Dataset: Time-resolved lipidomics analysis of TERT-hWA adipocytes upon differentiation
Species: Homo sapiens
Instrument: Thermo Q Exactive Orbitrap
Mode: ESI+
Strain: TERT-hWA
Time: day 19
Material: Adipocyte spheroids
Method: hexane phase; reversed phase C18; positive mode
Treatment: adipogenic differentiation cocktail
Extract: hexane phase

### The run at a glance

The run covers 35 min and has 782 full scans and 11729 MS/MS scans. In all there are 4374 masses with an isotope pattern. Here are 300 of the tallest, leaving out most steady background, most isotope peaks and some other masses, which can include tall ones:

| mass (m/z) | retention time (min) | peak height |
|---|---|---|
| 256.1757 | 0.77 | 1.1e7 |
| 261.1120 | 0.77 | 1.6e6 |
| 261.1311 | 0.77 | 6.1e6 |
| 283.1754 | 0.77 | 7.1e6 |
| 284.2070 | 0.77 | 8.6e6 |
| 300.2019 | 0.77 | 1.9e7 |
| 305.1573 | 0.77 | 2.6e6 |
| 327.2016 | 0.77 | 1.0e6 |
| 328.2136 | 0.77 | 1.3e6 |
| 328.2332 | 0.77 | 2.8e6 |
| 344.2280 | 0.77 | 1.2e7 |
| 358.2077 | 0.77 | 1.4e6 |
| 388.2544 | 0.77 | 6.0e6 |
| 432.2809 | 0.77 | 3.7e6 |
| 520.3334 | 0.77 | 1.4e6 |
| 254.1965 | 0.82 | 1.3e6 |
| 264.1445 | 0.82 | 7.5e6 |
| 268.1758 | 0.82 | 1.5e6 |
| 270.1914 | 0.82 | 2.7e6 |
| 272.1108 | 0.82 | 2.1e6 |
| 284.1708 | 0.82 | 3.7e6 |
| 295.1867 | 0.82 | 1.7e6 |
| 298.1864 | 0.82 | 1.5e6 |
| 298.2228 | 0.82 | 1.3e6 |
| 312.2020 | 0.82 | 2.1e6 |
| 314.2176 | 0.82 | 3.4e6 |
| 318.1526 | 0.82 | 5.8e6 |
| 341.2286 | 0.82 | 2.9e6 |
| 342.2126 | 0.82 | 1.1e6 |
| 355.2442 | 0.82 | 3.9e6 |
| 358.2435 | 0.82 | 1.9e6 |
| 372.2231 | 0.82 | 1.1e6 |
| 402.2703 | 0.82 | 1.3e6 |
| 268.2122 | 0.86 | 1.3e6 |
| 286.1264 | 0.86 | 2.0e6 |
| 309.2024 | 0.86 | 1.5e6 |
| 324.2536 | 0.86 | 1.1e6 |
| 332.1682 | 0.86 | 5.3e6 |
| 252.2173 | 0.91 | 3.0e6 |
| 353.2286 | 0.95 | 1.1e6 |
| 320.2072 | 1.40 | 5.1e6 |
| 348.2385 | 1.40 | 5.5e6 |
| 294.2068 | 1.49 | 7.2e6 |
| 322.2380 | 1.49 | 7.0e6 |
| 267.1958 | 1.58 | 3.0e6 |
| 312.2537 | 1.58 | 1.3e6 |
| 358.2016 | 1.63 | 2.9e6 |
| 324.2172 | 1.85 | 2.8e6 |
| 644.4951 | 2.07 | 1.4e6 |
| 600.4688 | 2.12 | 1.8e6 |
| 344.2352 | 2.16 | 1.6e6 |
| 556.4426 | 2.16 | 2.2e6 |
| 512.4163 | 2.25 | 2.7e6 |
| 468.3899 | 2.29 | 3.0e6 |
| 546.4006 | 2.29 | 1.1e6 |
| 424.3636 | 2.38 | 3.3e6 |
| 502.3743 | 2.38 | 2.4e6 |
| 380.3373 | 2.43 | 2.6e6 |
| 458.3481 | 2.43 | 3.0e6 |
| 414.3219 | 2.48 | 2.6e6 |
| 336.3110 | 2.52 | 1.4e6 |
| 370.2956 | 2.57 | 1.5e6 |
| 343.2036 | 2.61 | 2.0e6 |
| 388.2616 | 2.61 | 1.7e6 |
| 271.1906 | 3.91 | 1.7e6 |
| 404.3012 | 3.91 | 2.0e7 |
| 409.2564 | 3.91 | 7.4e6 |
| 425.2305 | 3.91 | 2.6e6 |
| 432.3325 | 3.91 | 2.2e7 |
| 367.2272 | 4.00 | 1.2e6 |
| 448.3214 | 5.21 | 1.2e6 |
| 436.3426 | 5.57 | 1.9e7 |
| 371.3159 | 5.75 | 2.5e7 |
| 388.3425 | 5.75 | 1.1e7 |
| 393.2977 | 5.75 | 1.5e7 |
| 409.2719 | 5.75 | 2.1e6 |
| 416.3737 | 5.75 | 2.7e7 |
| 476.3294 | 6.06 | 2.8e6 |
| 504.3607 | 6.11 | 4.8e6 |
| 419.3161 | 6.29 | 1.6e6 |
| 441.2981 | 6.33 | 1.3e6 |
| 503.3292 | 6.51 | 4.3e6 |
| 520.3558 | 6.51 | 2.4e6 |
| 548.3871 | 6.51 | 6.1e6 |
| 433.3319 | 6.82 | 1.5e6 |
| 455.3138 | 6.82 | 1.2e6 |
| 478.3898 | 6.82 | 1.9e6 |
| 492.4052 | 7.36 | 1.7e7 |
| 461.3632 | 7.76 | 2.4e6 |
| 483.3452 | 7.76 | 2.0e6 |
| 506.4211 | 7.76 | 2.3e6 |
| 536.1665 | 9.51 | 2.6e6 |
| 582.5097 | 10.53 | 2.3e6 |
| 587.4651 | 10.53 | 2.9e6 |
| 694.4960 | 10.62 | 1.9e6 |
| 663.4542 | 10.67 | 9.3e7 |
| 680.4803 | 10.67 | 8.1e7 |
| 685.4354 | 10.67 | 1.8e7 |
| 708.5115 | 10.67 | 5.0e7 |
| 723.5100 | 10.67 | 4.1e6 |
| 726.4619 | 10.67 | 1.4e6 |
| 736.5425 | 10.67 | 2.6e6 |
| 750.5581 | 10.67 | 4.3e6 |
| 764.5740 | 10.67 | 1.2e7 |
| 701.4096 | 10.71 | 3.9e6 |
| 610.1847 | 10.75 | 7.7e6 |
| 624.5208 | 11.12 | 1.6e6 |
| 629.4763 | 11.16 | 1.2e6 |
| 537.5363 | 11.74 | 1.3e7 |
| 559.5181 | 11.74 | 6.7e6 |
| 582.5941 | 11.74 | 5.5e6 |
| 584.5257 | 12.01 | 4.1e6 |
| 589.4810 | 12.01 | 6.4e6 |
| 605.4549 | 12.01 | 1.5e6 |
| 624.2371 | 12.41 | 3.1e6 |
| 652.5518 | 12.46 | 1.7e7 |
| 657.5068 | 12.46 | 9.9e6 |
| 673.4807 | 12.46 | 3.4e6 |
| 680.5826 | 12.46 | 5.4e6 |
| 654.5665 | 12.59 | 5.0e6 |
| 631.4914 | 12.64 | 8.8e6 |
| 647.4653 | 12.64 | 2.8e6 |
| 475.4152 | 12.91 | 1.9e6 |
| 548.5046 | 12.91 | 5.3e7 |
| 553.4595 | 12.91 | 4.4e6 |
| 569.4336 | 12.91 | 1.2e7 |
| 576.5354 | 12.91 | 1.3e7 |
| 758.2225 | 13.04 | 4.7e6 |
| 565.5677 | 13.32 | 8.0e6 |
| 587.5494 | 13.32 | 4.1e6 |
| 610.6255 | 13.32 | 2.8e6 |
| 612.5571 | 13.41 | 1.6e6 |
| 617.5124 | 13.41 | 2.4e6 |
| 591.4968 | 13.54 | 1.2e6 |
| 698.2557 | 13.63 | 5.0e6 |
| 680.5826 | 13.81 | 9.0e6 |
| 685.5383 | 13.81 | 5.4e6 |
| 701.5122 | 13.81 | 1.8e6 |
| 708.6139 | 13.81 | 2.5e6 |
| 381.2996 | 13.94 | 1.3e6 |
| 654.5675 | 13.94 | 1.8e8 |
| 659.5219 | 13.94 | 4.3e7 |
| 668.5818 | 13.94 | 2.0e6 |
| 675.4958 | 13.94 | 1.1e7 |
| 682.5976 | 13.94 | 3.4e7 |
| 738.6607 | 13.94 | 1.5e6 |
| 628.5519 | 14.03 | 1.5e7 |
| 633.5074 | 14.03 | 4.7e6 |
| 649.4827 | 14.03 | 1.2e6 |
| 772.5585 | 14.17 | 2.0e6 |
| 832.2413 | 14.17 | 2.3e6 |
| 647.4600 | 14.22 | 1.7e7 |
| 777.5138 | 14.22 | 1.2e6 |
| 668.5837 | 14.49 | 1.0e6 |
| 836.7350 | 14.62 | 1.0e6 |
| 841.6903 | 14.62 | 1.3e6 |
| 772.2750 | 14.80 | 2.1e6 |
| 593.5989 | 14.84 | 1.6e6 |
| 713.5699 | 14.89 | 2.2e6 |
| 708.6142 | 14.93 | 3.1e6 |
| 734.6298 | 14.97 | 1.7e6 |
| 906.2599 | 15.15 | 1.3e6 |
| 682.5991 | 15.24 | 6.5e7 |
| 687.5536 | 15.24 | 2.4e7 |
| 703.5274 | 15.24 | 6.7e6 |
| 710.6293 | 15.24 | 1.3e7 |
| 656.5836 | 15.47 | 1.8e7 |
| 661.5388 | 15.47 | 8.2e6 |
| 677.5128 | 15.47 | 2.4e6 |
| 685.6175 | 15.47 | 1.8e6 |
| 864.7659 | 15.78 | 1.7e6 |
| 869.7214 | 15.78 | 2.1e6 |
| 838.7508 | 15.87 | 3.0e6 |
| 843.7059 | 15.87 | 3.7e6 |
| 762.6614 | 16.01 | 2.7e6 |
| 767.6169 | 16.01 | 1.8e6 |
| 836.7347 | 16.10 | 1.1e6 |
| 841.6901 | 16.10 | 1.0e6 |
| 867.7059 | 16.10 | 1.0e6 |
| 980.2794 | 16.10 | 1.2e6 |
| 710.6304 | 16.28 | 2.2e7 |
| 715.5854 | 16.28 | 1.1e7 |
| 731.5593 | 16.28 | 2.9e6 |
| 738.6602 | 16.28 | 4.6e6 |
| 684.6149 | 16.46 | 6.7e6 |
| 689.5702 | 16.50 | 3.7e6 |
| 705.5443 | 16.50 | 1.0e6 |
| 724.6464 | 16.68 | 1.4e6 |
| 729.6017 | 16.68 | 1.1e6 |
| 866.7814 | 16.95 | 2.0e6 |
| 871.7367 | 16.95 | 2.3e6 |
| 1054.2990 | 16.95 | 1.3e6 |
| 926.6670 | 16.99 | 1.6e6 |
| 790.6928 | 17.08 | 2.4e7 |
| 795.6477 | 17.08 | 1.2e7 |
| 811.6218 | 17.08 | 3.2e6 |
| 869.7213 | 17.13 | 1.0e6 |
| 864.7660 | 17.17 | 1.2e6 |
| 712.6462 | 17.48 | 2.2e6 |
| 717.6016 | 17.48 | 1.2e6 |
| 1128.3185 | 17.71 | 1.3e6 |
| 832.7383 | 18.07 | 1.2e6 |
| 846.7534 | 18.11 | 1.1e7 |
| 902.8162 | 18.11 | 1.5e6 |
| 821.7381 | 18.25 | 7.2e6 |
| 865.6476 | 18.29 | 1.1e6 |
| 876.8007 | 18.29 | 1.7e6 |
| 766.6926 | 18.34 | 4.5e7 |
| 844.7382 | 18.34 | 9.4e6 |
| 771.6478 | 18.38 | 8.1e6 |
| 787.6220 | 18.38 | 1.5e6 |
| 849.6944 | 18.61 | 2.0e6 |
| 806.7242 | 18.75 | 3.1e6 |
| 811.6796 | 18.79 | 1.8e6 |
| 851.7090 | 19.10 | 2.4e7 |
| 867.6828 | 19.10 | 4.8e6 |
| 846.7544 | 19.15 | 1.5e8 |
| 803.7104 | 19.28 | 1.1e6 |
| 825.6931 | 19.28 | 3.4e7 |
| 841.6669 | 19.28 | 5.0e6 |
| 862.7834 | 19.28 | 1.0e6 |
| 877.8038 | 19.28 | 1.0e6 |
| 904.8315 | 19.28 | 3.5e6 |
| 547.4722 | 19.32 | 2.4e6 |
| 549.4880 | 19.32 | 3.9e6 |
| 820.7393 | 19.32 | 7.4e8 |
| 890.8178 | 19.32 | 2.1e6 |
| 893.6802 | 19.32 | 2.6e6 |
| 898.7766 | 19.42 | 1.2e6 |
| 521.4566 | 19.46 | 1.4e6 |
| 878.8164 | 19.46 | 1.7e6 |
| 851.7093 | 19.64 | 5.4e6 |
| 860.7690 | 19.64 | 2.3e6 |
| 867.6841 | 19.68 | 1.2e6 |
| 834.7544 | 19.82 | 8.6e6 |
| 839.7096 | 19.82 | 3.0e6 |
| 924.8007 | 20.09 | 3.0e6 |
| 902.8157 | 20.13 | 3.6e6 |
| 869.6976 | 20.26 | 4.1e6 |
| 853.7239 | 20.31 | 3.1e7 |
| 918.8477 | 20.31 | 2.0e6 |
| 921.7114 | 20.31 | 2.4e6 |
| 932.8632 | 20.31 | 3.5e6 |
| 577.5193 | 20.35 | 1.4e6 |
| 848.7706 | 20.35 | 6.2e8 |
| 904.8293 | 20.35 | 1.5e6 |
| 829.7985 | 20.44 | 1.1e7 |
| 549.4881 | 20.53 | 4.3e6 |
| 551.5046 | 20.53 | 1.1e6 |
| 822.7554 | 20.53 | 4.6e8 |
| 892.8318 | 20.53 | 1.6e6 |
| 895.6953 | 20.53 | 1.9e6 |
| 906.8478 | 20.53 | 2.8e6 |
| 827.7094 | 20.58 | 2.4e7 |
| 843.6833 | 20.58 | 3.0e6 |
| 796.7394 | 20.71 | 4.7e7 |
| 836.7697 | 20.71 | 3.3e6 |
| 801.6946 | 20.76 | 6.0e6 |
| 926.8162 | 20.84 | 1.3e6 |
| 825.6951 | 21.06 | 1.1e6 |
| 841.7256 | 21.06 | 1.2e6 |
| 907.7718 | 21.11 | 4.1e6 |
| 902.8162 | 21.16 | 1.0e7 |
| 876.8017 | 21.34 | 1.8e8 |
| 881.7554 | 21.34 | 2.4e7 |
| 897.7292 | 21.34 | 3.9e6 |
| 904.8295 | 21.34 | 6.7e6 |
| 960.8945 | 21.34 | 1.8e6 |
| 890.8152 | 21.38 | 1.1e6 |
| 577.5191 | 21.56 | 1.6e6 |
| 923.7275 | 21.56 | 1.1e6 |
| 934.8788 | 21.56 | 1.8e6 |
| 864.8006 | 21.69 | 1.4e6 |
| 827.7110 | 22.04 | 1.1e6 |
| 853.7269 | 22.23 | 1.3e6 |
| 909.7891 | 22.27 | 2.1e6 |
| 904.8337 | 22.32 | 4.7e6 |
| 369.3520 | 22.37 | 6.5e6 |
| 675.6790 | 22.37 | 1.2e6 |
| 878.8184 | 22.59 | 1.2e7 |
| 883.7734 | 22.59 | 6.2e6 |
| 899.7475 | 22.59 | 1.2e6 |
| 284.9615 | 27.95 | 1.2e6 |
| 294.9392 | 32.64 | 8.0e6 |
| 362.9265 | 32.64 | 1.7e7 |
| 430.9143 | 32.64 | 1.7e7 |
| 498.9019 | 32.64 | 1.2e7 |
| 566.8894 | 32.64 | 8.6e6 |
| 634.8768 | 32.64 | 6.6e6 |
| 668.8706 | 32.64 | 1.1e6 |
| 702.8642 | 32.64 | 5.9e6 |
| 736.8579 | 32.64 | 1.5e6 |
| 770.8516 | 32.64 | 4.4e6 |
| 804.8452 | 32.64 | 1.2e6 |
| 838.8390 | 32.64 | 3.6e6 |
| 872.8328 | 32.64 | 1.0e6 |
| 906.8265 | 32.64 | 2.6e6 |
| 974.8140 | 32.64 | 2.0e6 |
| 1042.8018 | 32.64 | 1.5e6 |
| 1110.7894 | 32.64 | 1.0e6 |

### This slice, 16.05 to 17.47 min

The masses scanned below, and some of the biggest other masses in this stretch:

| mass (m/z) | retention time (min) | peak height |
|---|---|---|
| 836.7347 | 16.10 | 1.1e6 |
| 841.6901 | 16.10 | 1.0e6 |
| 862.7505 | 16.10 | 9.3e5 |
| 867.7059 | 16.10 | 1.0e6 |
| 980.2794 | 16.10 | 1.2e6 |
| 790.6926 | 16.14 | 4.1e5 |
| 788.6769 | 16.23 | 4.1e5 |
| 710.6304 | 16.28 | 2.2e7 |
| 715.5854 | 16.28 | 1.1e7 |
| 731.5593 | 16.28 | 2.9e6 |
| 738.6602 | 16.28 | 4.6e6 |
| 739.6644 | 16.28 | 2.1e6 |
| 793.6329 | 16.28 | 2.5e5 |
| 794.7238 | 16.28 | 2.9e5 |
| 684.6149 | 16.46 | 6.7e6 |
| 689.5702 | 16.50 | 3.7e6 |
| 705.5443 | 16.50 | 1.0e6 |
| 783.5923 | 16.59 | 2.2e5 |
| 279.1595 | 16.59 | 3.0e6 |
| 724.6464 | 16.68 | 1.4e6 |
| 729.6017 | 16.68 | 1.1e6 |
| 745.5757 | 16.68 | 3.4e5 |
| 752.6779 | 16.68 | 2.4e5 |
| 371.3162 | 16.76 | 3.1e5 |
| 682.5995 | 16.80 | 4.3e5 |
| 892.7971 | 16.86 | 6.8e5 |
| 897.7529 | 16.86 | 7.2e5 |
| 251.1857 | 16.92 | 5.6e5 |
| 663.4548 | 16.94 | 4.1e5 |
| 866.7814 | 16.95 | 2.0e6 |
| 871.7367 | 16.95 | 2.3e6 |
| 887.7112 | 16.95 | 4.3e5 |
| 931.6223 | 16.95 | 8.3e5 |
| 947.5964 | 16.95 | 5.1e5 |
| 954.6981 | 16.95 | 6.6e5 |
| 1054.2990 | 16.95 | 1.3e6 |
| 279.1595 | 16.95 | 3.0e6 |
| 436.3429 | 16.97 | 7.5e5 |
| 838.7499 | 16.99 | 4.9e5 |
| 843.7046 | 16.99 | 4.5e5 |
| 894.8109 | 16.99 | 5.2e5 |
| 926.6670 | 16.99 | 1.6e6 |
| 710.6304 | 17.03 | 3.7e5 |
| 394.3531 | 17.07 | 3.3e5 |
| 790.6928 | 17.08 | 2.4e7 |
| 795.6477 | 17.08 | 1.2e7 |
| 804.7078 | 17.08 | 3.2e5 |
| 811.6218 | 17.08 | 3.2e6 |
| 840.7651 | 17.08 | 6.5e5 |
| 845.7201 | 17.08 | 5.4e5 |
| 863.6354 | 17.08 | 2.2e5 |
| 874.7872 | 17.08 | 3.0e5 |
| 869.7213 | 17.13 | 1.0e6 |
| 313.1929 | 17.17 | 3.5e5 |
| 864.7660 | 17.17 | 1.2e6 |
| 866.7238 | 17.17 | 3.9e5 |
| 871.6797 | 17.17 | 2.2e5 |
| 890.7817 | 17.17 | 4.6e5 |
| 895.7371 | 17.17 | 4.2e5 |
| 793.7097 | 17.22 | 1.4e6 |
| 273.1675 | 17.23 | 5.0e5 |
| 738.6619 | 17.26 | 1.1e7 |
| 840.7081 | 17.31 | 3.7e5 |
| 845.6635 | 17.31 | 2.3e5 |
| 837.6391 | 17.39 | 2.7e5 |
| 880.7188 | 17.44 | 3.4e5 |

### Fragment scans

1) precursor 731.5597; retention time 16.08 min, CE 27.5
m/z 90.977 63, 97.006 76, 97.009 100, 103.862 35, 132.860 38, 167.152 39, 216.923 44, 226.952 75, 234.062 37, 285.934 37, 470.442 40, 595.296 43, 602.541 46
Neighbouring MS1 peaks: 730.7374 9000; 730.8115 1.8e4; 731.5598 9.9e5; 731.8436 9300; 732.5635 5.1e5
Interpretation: Ion formula C43H80KO6+; adduct and structure open. Another ion of the same compound would help confirm this. Some main peaks are unassigned, so the spectrum may be mixed.

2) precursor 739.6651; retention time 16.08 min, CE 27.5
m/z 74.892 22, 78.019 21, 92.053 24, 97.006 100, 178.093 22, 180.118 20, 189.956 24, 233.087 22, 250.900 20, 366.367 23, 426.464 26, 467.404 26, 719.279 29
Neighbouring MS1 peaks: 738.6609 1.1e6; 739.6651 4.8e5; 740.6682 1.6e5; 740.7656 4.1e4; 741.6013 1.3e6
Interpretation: Tentative composition C45H88NO6+. The selected precursor is its M+1 isotope peak.

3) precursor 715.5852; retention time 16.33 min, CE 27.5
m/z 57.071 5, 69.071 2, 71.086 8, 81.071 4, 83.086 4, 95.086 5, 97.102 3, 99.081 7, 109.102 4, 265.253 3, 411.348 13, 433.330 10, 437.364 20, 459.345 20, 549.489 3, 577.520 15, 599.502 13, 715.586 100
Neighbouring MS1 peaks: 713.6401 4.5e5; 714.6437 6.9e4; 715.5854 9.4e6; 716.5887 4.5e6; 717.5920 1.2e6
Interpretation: This mass peaks at the same time as that of scan 1, and together they fit one molecule, C43H80O6, as [M+K]+ there and [M+Na]+ here. The ion is then C43H80NaO6+.
Fragment ions:
  57.071 C4H9+
  69.071 C5H9+
  71.086 C5H11+
  81.071 C6H9+
  83.086 C6H11+
  95.086 C7H11+
  97.102 C7H13+
  99.081 C6H11O+
  109.102 C8H13+
  265.253 C18H33O+
  411.348 C25H47O4+
  433.330 C25H46NaO4+
  437.364 C27H49O4+
  459.345 C27H48NaO4+
  599.502 C37H68NaO4+
  715.586 C43H80NaO6+ (precursor)

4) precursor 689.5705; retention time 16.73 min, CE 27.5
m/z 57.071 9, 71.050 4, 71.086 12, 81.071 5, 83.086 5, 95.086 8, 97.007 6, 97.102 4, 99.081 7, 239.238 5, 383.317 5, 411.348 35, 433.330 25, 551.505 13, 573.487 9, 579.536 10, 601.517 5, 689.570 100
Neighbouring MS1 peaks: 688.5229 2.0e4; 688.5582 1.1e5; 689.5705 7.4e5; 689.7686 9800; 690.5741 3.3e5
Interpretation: Likely formula C41H78O6 ([M+Na]+, ion C41H78NaO6+). Likely class: Glycerolipids.
Fragment ions:
  57.071 C4H9+
  71.050 C4H7O+
  71.086 C5H11+
  81.071 C6H9+
  83.086 C6H11+
  95.086 C7H11+
  97.102 C7H13+
  99.081 C6H11O+
  239.238 C16H31O+
  383.317 C23H43O4+
  411.348 C25H47O4+
  433.330 C25H46NaO4+
  573.487 C35H66NaO4+
  601.517 C37H70NaO4+
  689.570 C41H78NaO6+ (precursor)

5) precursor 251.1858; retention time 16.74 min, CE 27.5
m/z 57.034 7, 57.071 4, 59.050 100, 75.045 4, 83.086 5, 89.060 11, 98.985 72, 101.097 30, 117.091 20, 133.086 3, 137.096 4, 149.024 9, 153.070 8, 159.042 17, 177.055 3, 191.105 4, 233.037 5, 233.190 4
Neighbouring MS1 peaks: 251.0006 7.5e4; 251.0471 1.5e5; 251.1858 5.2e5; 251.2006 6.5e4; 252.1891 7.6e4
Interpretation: Likely formula C12H26O5 ([M+H]+, ion C12H27O5+). Likely class: Organooxygen compounds.
Fragment ions:
  57.034 C3H5O+
  59.050 C3H7O+
  83.086 C6H11+
  89.060 C4H9O2+
  101.097 C6H13O+
  117.091 C6H13O2+
Structure candidates for C12H26O5 [M+H]+, most likely first:
  Tetrapropylene glycol, CC(O)COC(C)COC(C)COC(C)CO 0.31
  1-[2-[2-(2-hydroxypropoxy)propoxy]propoxy]propan-2-ol, CC(O)COCC(C)OCC(C)OCC(C)O 0.06
  3-[3-[3-(3-hydroxypropoxy)propoxy]propoxy]propan-1-ol, OCCCOCCCOCCCOCCCO 0.05
  CC(O)COC(C)COCC(C)OCC(C)O 0.03
  none of these 0.55

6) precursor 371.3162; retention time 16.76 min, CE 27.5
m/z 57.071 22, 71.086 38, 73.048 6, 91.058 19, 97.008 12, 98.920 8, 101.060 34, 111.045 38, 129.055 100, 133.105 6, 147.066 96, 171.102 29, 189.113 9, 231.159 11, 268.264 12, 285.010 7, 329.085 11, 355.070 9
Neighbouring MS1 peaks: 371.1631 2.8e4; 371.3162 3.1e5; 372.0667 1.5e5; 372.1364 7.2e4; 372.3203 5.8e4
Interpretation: Level 3: C22H42O4 | [M+H]+ | Di(2-ethylhexyl) adipate or isomer | CCCCC(CC)COC(=O)CCCCC(=O)OCC(CC)CCCC.
Fragment ions:
  57.071 C4H9+
  71.086 C5H11+
  101.060 C5H9O2+
  111.045 C6H7O2+
  129.055 C6H9O3+
  147.066 C6H11O4+

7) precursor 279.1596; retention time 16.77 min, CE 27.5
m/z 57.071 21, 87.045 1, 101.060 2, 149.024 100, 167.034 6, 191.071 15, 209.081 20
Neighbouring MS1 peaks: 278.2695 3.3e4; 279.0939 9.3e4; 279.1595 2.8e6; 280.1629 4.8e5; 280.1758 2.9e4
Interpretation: Likely formula C16H22O4 ([M+H]+, ion C16H23O4+). Likely class: Benzene and substituted derivatives.
Fragment ions:
  57.071 C4H9+
  149.024 C8H5O3+
  167.034 C8H7O4+
  191.071 C11H11O3+
  209.081 C11H13O4+
Structure candidates for C16H22O4 [M+H]+, most likely first:
  2-O-pentan-2-yl 1-O-propyl benzene-1,2-dicarboxylate, CCCOC(=O)c1ccccc1C(=O)OC(C)CCC 0.06
  Dibutyl phthalate, CCCCOC(=O)c1ccccc1C(=O)OCCCC 0.04
  Diisobutyl phthalate, CC(C)COC(=O)c1ccccc1C(=O)OCC(C)C 0.03
  none of these 0.87

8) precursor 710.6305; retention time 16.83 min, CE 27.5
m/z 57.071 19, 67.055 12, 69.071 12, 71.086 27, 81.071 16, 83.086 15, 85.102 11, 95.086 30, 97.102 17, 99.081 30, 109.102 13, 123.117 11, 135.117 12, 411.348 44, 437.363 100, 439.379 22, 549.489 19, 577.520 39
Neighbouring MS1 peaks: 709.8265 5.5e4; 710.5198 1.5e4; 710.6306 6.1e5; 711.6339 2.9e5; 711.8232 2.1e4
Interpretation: This mass peaks at the same time as that of scan 3, and the two masses fit one molecule, C43H80O6, as [M+Na]+ there and [M+NH4]+ here. Lipid: TG 40:1 (C43H80O6, [M+NH4]+).
Fragment ions:
  57.071 C4H9+
  67.055 C5H7+
  69.071 C5H9+
  71.086 C5H11+
  81.071 C6H9+
  83.086 C6H11+
  85.102 C6H13+
  95.086 C7H11+
  97.102 C7H13+
  99.081 C6H11O+
  109.102 C8H13+
  123.117 C9H15+
  135.117 C10H15+
  411.348 C25H47O4+
  437.363 C27H49O4+
  439.379 C27H51O4+
  549.489 C35H65O4+
  577.520 C37H69O4+

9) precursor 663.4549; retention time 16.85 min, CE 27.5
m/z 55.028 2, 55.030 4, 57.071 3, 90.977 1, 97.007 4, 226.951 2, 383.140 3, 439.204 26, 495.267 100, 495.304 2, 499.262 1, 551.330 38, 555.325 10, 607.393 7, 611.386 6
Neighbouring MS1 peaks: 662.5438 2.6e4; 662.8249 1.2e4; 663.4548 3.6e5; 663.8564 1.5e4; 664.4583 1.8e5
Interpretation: C42H63O4P, seen as [M+H]+. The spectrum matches Tris(2,4-di-tert-butylphenyl)phosphate, CC(C)(C)c1ccc(OP(=O)(Oc2ccc(C(C)(C)C)cc2C(C)(C)C)Oc2ccc(C(C)(C)C)cc2C(C)(C)C)c(C(C)(C)C)c1 (MSI level 2).
Fragment ions:
  439.204 C26H32O4P+
  495.267 C30H40O4P+
  551.330 C34H48O4P+
  607.393 C38H56O4P+

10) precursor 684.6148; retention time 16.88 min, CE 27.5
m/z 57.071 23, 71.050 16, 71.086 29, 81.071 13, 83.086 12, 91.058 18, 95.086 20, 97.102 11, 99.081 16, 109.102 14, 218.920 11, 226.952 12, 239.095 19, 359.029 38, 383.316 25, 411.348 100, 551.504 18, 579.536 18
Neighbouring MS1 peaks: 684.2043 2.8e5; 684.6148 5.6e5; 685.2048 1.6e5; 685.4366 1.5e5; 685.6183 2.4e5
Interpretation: Appears at about the same time as scan 4, and the two masses fit one molecule, C41H78O6, as [M+Na]+ there and [M+NH4]+ here. Level 3: TG 38:0 | C41H78O6 | [M+NH4]+.
Fragment ions:
  57.071 C4H9+
  71.050 C4H7O+
  71.086 C5H11+
  81.071 C6H9+
  83.086 C6H11+
  95.086 C7H11+
  97.102 C7H13+
  99.081 C6H11O+
  109.102 C8H13+
  383.316 C23H43O4+
  411.348 C25H47O4+
  551.504 C35H67O4+
  579.536 C37H71O4+

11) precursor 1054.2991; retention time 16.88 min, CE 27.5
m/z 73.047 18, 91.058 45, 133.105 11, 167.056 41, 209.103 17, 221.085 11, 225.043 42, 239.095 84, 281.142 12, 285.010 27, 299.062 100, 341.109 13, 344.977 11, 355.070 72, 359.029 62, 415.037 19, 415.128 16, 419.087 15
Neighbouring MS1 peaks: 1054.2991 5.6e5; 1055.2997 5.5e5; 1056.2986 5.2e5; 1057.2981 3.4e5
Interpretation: Likely siloxane background ion.

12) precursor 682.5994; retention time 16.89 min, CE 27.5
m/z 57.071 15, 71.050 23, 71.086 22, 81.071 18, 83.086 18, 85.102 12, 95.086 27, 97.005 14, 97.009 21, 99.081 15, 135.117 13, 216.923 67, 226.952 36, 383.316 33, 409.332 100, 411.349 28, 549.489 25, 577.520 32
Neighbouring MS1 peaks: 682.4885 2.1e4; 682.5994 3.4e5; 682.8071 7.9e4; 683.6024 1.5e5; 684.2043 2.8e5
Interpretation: triacylglycerol; TG 38:1; C41H76O6; [M+NH4]+.
Fragment ions:
  57.071 C4H9+
  71.050 C4H7O+
  71.086 C5H11+
  81.071 C6H9+
  83.086 C6H11+
  85.102 C6H13+
  95.086 C7H11+
  99.081 C6H11O+
  135.117 C10H15+
  383.316 C23H43O4+
  409.332 C25H45O4+
  411.349 C25H47O4+
  549.489 C35H65O4+
  577.520 C37H69O4+

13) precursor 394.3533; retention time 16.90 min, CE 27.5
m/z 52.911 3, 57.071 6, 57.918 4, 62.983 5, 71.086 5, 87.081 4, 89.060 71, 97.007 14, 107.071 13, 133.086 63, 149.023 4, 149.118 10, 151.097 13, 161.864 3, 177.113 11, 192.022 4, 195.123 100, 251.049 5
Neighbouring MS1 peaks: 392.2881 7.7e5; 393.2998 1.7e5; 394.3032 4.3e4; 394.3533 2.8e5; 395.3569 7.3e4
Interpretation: Likely formula C21H44O5 ([M+NH4]+, ion C21H48NO5+).
Fragment ions:
  57.071 C4H9+
  71.086 C5H11+
  107.071 C4H11O3+
  149.118 C7H17O3+
  151.097 C6H15O4+
  195.123 C8H19O5+
Structure candidates for C21H44O5 [M+NH4]+, most likely first:
  2-[2-[2-(2-tridecoxyethoxy)ethoxy]ethoxy]ethanol, CCCCCCCCCCCCCOCCOCCOCCOCCO 0.13
  2-[2-[2-(2-tridecan-7-yloxyethoxy)ethoxy]ethoxy]ethanol, CCCCCCC(CCCCCC)OCCOCCOCCOCCO 0.06
  CCCCCCCCCCCC(C)OCCOCCOCCOCCO (in silico) 0.04
  none of these 0.77

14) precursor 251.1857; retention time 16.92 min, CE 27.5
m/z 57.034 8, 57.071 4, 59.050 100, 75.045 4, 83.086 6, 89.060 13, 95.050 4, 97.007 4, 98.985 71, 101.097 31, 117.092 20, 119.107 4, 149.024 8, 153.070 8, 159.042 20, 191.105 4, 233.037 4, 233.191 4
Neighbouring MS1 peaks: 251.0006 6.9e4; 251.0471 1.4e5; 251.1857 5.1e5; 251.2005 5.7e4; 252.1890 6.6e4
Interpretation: Likely formula C12H26O5 ([M+H]+, ion C12H27O5+). Likely class: Organooxygen compounds.
Fragment ions:
  57.034 C3H5O+
  57.071 C4H9+
  59.050 C3H7O+
  83.086 C6H11+
  89.060 C4H9O2+
  95.050 C6H7O+
  101.097 C6H13O+
  117.092 C6H13O2+
  119.107 C6H15O2+
Structure candidates for C12H26O5 [M+H]+, most likely first:
  Tetrapropylene glycol, CC(O)COC(C)COC(C)COC(C)CO 0.31
  1-[2-[2-(2-hydroxypropoxy)propoxy]propoxy]propan-2-ol, CC(O)COCC(C)OCC(C)OCC(C)O 0.06
  3-[3-[3-(3-hydroxypropoxy)propoxy]propoxy]propan-1-ol, OCCCOCCCOCCCOCCCO 0.05
  CC(O)COC(C)COCC(C)OCC(C)O 0.03
  none of these 0.55

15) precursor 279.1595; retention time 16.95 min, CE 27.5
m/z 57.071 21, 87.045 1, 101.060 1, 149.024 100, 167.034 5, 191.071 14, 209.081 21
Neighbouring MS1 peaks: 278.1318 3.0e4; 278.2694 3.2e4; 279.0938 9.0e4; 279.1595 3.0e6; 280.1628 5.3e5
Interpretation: Likely formula C16H22O4 ([M+H]+, ion C16H23O4+). Likely class: Benzene and substituted derivatives.
Fragment ions:
  57.071 C4H9+
  149.024 C8H5O3+
  167.034 C8H7O4+
  191.071 C11H11O3+
  209.081 C11H13O4+
Structure candidates for C16H22O4 [M+H]+, most likely first:
  2-O-pentan-2-yl 1-O-propyl benzene-1,2-dicarboxylate, CCCOC(=O)c1ccccc1C(=O)OC(C)CCC 0.06
  Dibutyl phthalate, CCCCOC(=O)c1ccccc1C(=O)OCCCC 0.04
  Diisobutyl phthalate, CC(C)COC(=O)c1ccccc1C(=O)OCC(C)C 0.03
  none of these 0.87

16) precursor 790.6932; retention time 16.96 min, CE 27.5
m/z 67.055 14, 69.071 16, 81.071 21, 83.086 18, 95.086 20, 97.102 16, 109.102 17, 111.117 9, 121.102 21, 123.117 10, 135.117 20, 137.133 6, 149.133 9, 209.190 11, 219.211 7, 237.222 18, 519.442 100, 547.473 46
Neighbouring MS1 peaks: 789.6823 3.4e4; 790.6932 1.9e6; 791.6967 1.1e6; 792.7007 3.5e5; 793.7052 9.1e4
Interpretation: triacylglycerol; TG 46:3; C49H88O6; [M+NH4]+.
Fragment ions:
  67.055 C5H7+
  69.071 C5H9+
  81.071 C6H9+
  83.086 C6H11+
  95.086 C7H11+
  97.102 C7H13+
  109.102 C8H13+
  111.117 C8H15+
  121.102 C9H13+
  123.117 C9H15+
  135.117 C10H15+
  137.133 C10H17+
  149.133 C11H17+
  209.190 C14H25O+
  219.211 C16H27+
  237.222 C16H29O+
  519.442 C33H59O4+
  547.473 C35H63O4+

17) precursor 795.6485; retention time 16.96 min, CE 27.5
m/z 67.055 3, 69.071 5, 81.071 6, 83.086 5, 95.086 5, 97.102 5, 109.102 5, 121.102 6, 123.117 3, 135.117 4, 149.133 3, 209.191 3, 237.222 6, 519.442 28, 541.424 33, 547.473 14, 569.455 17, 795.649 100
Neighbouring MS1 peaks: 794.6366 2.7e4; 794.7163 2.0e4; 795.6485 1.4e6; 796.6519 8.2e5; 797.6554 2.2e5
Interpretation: Comes out with scan 16, and together they fit one molecule, C49H88O6, as [M+NH4]+ there and [M+Na]+ here. That would make the ion C49H88NaO6+.
Fragment ions:
  67.055 C5H7+
  69.071 C5H9+
  81.071 C6H9+
  83.086 C6H11+
  95.086 C7H11+
  97.102 C7H13+
  109.102 C8H13+
  121.102 C9H13+
  123.117 C9H15+
  135.117 C10H15+
  149.133 C11H17+
  209.191 C14H25O+
  237.222 C16H29O+
  541.424 C33H58NaO4+
  569.455 C35H62NaO4+
  795.649 C49H88NaO6+ (precursor)

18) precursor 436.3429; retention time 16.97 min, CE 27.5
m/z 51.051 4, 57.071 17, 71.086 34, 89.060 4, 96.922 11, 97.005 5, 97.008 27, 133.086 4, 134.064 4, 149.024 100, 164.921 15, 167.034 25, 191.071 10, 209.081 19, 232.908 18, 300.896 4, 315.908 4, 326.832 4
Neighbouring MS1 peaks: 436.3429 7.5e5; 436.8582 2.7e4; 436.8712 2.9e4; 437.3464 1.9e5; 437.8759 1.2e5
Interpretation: Ion formula C26H46NO4+; adduct and structure open. Likely class: Benzene and substituted derivatives.
Fragment ions:
  57.071 C4H9+
  71.086 C5H11+
  149.024 C8H5O3+
  167.034 C8H7O4+
  191.071 C11H11O3+
  209.081 C11H13O4+

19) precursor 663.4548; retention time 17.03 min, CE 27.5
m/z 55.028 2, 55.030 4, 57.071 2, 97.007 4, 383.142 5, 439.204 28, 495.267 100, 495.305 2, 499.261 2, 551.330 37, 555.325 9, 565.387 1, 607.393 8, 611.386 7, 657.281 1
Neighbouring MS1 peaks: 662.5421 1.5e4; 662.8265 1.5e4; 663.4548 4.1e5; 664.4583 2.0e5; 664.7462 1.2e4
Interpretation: Level 2: Tris(2,4-di-tert-butylphenyl)phosphate | C42H63O4P | [M+H]+ | c1cc(C(C)(C)C)cc(C(C)(C)C)c1OP(=O)(Oc1ccc(C(C)(C)C)cc1C(C)(C)C)Oc1ccc(C(C)(C)C)cc1C(C)(C)C.
Fragment ions:
  383.142 C22H24O4P+
  439.204 C26H32O4P+
  495.267 C30H40O4P+
  551.330 C34H48O4P+
  607.393 C38H56O4P+

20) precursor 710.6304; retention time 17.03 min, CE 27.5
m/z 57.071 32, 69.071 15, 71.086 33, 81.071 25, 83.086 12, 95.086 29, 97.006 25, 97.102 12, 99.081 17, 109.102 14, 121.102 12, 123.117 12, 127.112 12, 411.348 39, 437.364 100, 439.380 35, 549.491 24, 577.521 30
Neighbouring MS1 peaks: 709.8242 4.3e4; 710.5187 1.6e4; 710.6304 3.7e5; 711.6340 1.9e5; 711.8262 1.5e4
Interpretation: triacylglycerol; TG 40:1; C43H80O6; [M+NH4]+. Sum composition; the individual chains are not resolved.
Fragment ions:
  57.071 C4H9+
  69.071 C5H9+
  71.086 C5H11+
  81.071 C6H9+
  83.086 C6H11+
  95.086 C7H11+
  97.102 C7H13+
  99.081 C6H11O+
  109.102 C8H13+
  121.102 C9H13+
  123.117 C9H15+
  127.112 C8H15O+
  411.348 C25H47O4+
  437.364 C27H49O4+
  439.380 C27H51O4+
  549.491 C35H65O4+
  577.521 C37H69O4+

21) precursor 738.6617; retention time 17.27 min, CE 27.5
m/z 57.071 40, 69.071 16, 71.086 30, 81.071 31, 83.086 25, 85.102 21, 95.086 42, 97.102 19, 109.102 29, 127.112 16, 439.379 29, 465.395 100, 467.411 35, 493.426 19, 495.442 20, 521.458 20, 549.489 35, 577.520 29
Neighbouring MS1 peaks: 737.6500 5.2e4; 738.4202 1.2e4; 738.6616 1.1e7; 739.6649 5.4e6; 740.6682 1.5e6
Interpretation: [M+NH4]+ of TG 42:1, C45H84O6 (rule-based lipid annotation).
Fragment ions:
  57.071 C4H9+
  69.071 C5H9+
  71.086 C5H11+
  81.071 C6H9+
  83.086 C6H11+
  85.102 C6H13+
  95.086 C7H11+
  97.102 C7H13+
  109.102 C8H13+
  127.112 C8H15O+
  439.379 C27H51O4+
  465.395 C29H53O4+
  467.411 C29H55O4+
  493.426 C31H57O4+
  495.442 C31H59O4+
  521.458 C33H61O4+
  549.489 C35H65O4+
  577.520 C37H69O4+

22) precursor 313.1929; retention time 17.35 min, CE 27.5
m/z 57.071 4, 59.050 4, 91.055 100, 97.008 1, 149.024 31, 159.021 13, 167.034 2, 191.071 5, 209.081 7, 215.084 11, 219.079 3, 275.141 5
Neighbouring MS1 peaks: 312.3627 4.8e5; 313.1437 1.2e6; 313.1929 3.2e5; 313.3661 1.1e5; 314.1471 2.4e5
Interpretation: By mass alone: 91.055 C7H7+. Formula candidates: C17H30O3P+, score 0.28. The spectrum may be mixed.

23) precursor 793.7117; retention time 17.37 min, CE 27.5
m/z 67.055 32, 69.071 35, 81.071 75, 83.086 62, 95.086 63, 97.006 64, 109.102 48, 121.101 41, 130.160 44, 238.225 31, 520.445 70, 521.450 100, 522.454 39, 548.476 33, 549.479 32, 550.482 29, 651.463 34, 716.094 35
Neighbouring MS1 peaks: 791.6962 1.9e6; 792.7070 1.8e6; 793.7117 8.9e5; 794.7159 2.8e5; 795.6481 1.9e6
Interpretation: By mass alone: 130.160 C8H20N+, 121.101 C9H13+, 109.102 C8H13+, 95.086 C7H11+, 83.086 C6H11+, 81.071 C6H9+, 69.071 C5H9+, 67.055 C5H7+.

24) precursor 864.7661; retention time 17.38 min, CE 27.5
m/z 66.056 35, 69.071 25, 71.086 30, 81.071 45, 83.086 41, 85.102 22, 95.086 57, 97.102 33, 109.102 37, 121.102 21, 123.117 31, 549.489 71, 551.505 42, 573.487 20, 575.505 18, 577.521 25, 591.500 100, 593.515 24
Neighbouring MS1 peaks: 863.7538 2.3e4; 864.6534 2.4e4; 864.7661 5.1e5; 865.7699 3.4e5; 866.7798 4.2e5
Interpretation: Tentative composition C53H102NO7+.
Fragment ions:
  69.071 C5H9+
  71.086 C5H11+
  81.071 C6H9+
  83.086 C6H11+
  85.102 C6H13+
  95.086 C7H11+
  97.102 C7H13+
  109.102 C8H13+
  121.102 C9H13+
  123.117 C9H15+
  549.489 C35H65O4+
  551.505 C35H67O4+
  575.505 C37H67O4+
  577.521 C37H69O4+
  591.500 C37H67O5+
  593.515 C37H69O5+

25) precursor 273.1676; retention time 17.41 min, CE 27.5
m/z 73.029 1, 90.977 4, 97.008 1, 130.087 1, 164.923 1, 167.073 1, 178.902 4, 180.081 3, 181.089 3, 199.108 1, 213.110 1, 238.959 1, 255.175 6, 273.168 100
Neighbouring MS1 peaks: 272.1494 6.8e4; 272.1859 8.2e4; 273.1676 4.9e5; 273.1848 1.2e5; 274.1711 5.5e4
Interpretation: Ion formula C12H26NaO5+; adduct and structure open. Another ion of the same compound would help confirm this.

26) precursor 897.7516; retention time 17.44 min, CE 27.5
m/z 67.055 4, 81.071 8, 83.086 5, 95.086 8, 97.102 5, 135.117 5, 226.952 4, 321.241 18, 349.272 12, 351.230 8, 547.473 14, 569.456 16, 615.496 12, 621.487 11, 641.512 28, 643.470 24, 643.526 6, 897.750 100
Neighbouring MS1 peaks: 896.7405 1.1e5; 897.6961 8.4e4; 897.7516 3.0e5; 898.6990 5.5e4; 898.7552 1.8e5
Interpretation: Tentative composition C55H102NaO7+.
Fragment ions:
  67.055 C5H7+
  81.071 C6H9+
  83.086 C6H11+
  95.086 C7H11+
  97.102 C7H13+
  135.117 C10H15+
  321.241 C18H34NaO3+
  349.272 C20H38NaO3+
  569.456 C35H62NaO4+
  615.496 C37H68NaO5+
  641.512 C39H70NaO5+
  897.750 C55H102NaO7+ (precursor)

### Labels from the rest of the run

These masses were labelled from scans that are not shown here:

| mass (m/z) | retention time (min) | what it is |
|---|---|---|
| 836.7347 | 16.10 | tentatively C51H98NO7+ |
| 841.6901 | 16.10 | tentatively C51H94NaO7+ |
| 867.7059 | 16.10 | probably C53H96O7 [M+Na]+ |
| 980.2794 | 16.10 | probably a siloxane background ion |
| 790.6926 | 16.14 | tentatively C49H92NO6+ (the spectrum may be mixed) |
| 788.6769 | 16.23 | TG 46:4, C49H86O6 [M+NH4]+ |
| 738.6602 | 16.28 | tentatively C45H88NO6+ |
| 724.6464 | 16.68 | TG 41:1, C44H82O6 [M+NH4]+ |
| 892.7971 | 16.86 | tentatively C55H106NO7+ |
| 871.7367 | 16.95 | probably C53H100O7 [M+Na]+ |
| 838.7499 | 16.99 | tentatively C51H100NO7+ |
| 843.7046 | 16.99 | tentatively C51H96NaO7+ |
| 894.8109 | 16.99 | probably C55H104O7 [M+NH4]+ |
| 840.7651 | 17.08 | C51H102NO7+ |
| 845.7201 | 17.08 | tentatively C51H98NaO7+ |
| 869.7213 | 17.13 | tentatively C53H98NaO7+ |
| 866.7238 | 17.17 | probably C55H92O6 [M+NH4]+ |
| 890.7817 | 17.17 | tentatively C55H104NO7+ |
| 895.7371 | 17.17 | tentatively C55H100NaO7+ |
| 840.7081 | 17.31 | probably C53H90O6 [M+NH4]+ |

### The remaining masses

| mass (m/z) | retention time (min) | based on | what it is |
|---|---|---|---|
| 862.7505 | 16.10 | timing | probably [M+NH4]+ of the molecule that gives 867.7059 (C53H96O7) |
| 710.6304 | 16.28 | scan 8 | TG 40:1, C43H80O6 [M+NH4]+ |
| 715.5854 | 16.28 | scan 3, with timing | probably [M+Na]+ of the molecule that gives 710.6304 (TG 40:1) |
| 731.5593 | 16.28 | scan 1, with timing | probably [M+K]+ of the molecule that gives 710.6304 (TG 40:1) |
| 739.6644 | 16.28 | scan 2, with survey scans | probably an isotope peak of 738.6602 |
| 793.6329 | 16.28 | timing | probably [M+Na]+ of the molecule that gives 788.6769 (TG 46:4) |
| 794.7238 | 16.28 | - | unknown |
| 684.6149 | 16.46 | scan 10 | TG 38:0, C41H78O6 [M+NH4]+ |
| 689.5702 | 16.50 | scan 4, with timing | probably [M+Na]+ of the molecule that gives 684.6149 (TG 38:0) |
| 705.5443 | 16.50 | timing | probably [M+K]+ of the molecule that gives 684.6149 (TG 38:0) |
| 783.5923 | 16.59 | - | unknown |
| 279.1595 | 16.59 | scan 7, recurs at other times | probably C16H22O4 [M+H]+ (perhaps background, or a peak's tail) |
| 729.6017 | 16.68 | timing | probably [M+Na]+ of the molecule that gives 724.6464 (TG 41:1) |
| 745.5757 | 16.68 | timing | probably [M+K]+ of the molecule that gives 724.6464 (TG 41:1) |
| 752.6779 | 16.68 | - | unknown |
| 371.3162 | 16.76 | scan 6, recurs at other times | tentatively Di(2-ethylhexyl) adipate or an isomer, C22H42O4 [M+H]+, usually a lab contaminant (perhaps background, or a peak's tail) |
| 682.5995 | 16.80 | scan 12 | TG 38:1, C41H76O6 [M+NH4]+ |
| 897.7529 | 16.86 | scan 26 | tentatively C55H102NaO7+ |
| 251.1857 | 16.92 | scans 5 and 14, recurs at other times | probably C12H26O5 [M+H]+ (perhaps background, or a peak's tail) |
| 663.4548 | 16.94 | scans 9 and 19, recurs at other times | putatively Tris(2,4-di-tert-butylphenyl)phosphate, C42H63O4P [M+H]+, usually a lab contaminant (perhaps background, or a peak's tail) |
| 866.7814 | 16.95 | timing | probably [M+NH4]+ of the molecule that gives 871.7367 (C53H100O7) |
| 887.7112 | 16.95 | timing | probably [M+K]+ of the molecule that gives 871.7367 (C53H100O7) |
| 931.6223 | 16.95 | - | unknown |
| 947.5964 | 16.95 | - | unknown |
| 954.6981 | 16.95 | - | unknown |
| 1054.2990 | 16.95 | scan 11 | probably a siloxane background ion |
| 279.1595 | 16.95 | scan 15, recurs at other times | probably C16H22O4 [M+H]+ (perhaps background, or a peak's tail) |
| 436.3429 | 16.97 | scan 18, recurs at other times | C26H46NO4+ (perhaps background, or a peak's tail) |
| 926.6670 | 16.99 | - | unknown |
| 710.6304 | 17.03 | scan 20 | TG 40:1, C43H80O6 [M+NH4]+ |
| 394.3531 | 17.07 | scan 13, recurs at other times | probably C21H44O5 [M+NH4]+ (perhaps background, or a peak's tail) |
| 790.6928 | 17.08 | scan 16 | TG 46:3, C49H88O6 [M+NH4]+ |
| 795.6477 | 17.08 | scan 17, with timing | probably [M+Na]+ of the molecule that gives 790.6928 (TG 46:3) |
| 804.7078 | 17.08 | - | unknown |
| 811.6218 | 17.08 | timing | probably [M+K]+ of the molecule that gives 790.6928 (TG 46:3) |
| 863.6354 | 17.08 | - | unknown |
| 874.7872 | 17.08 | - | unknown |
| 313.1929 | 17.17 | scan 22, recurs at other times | unknown (perhaps background, or a peak's tail) |
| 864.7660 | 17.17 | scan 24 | tentatively C53H102NO7+ |
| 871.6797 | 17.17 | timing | probably [M+Na]+ of the molecule that gives 866.7238 (C55H92O6) |
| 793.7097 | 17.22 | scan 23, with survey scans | probably an isotope peak of 790.6928 |
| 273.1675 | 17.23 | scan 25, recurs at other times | probably C12H26NaO5+ (perhaps background, or a peak's tail) |
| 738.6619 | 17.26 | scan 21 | TG 42:1, C45H84O6 [M+NH4]+ |
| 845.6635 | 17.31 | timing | probably [M+Na]+ of the molecule that gives 840.7081 (C53H90O6) |
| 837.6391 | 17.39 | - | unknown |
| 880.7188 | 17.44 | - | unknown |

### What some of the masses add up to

- At 16.10 min, 2 masses probably come from one molecule, C53H96O7: 867.7059 [M+Na]+ and 862.7505 [M+NH4]+.
- At 16.23 min, 2 masses probably come from one molecule, TG 46:4 (C49H86O6): 788.6769 [M+NH4]+ and 793.6329 [M+Na]+.
- At 16.28 min, 3 masses probably come from one molecule, TG 40:1 (C43H80O6): 710.6304 [M+NH4]+, 715.5854 [M+Na]+ and 731.5593 [M+K]+.
- At 16.46 min, 3 masses probably come from one molecule, TG 38:0 (C41H78O6): 684.6149 [M+NH4]+, 689.5702 [M+Na]+ and 705.5443 [M+K]+.
- At 16.68 min, 3 masses probably come from one molecule, TG 41:1 (C44H82O6): 724.6464 [M+NH4]+, 729.6017 [M+Na]+ and 745.5757 [M+K]+.
- At 16.95 min, 3 masses probably come from one molecule, C53H100O7: 871.7367 [M+Na]+, 866.7814 [M+NH4]+ and 887.7112 [M+K]+.
- At 17.08 min, 3 masses probably come from one molecule, TG 46:3 (C49H88O6): 790.6928 [M+NH4]+, 795.6477 [M+Na]+ and 811.6218 [M+K]+.
- At 17.17 min, 2 masses probably come from one molecule, C55H92O6: 866.7238 [M+NH4]+ and 871.6797 [M+Na]+.
- At 17.31 min, 2 masses probably come from one molecule, C53H90O6: 840.7081 [M+NH4]+ and 845.6635 [M+Na]+.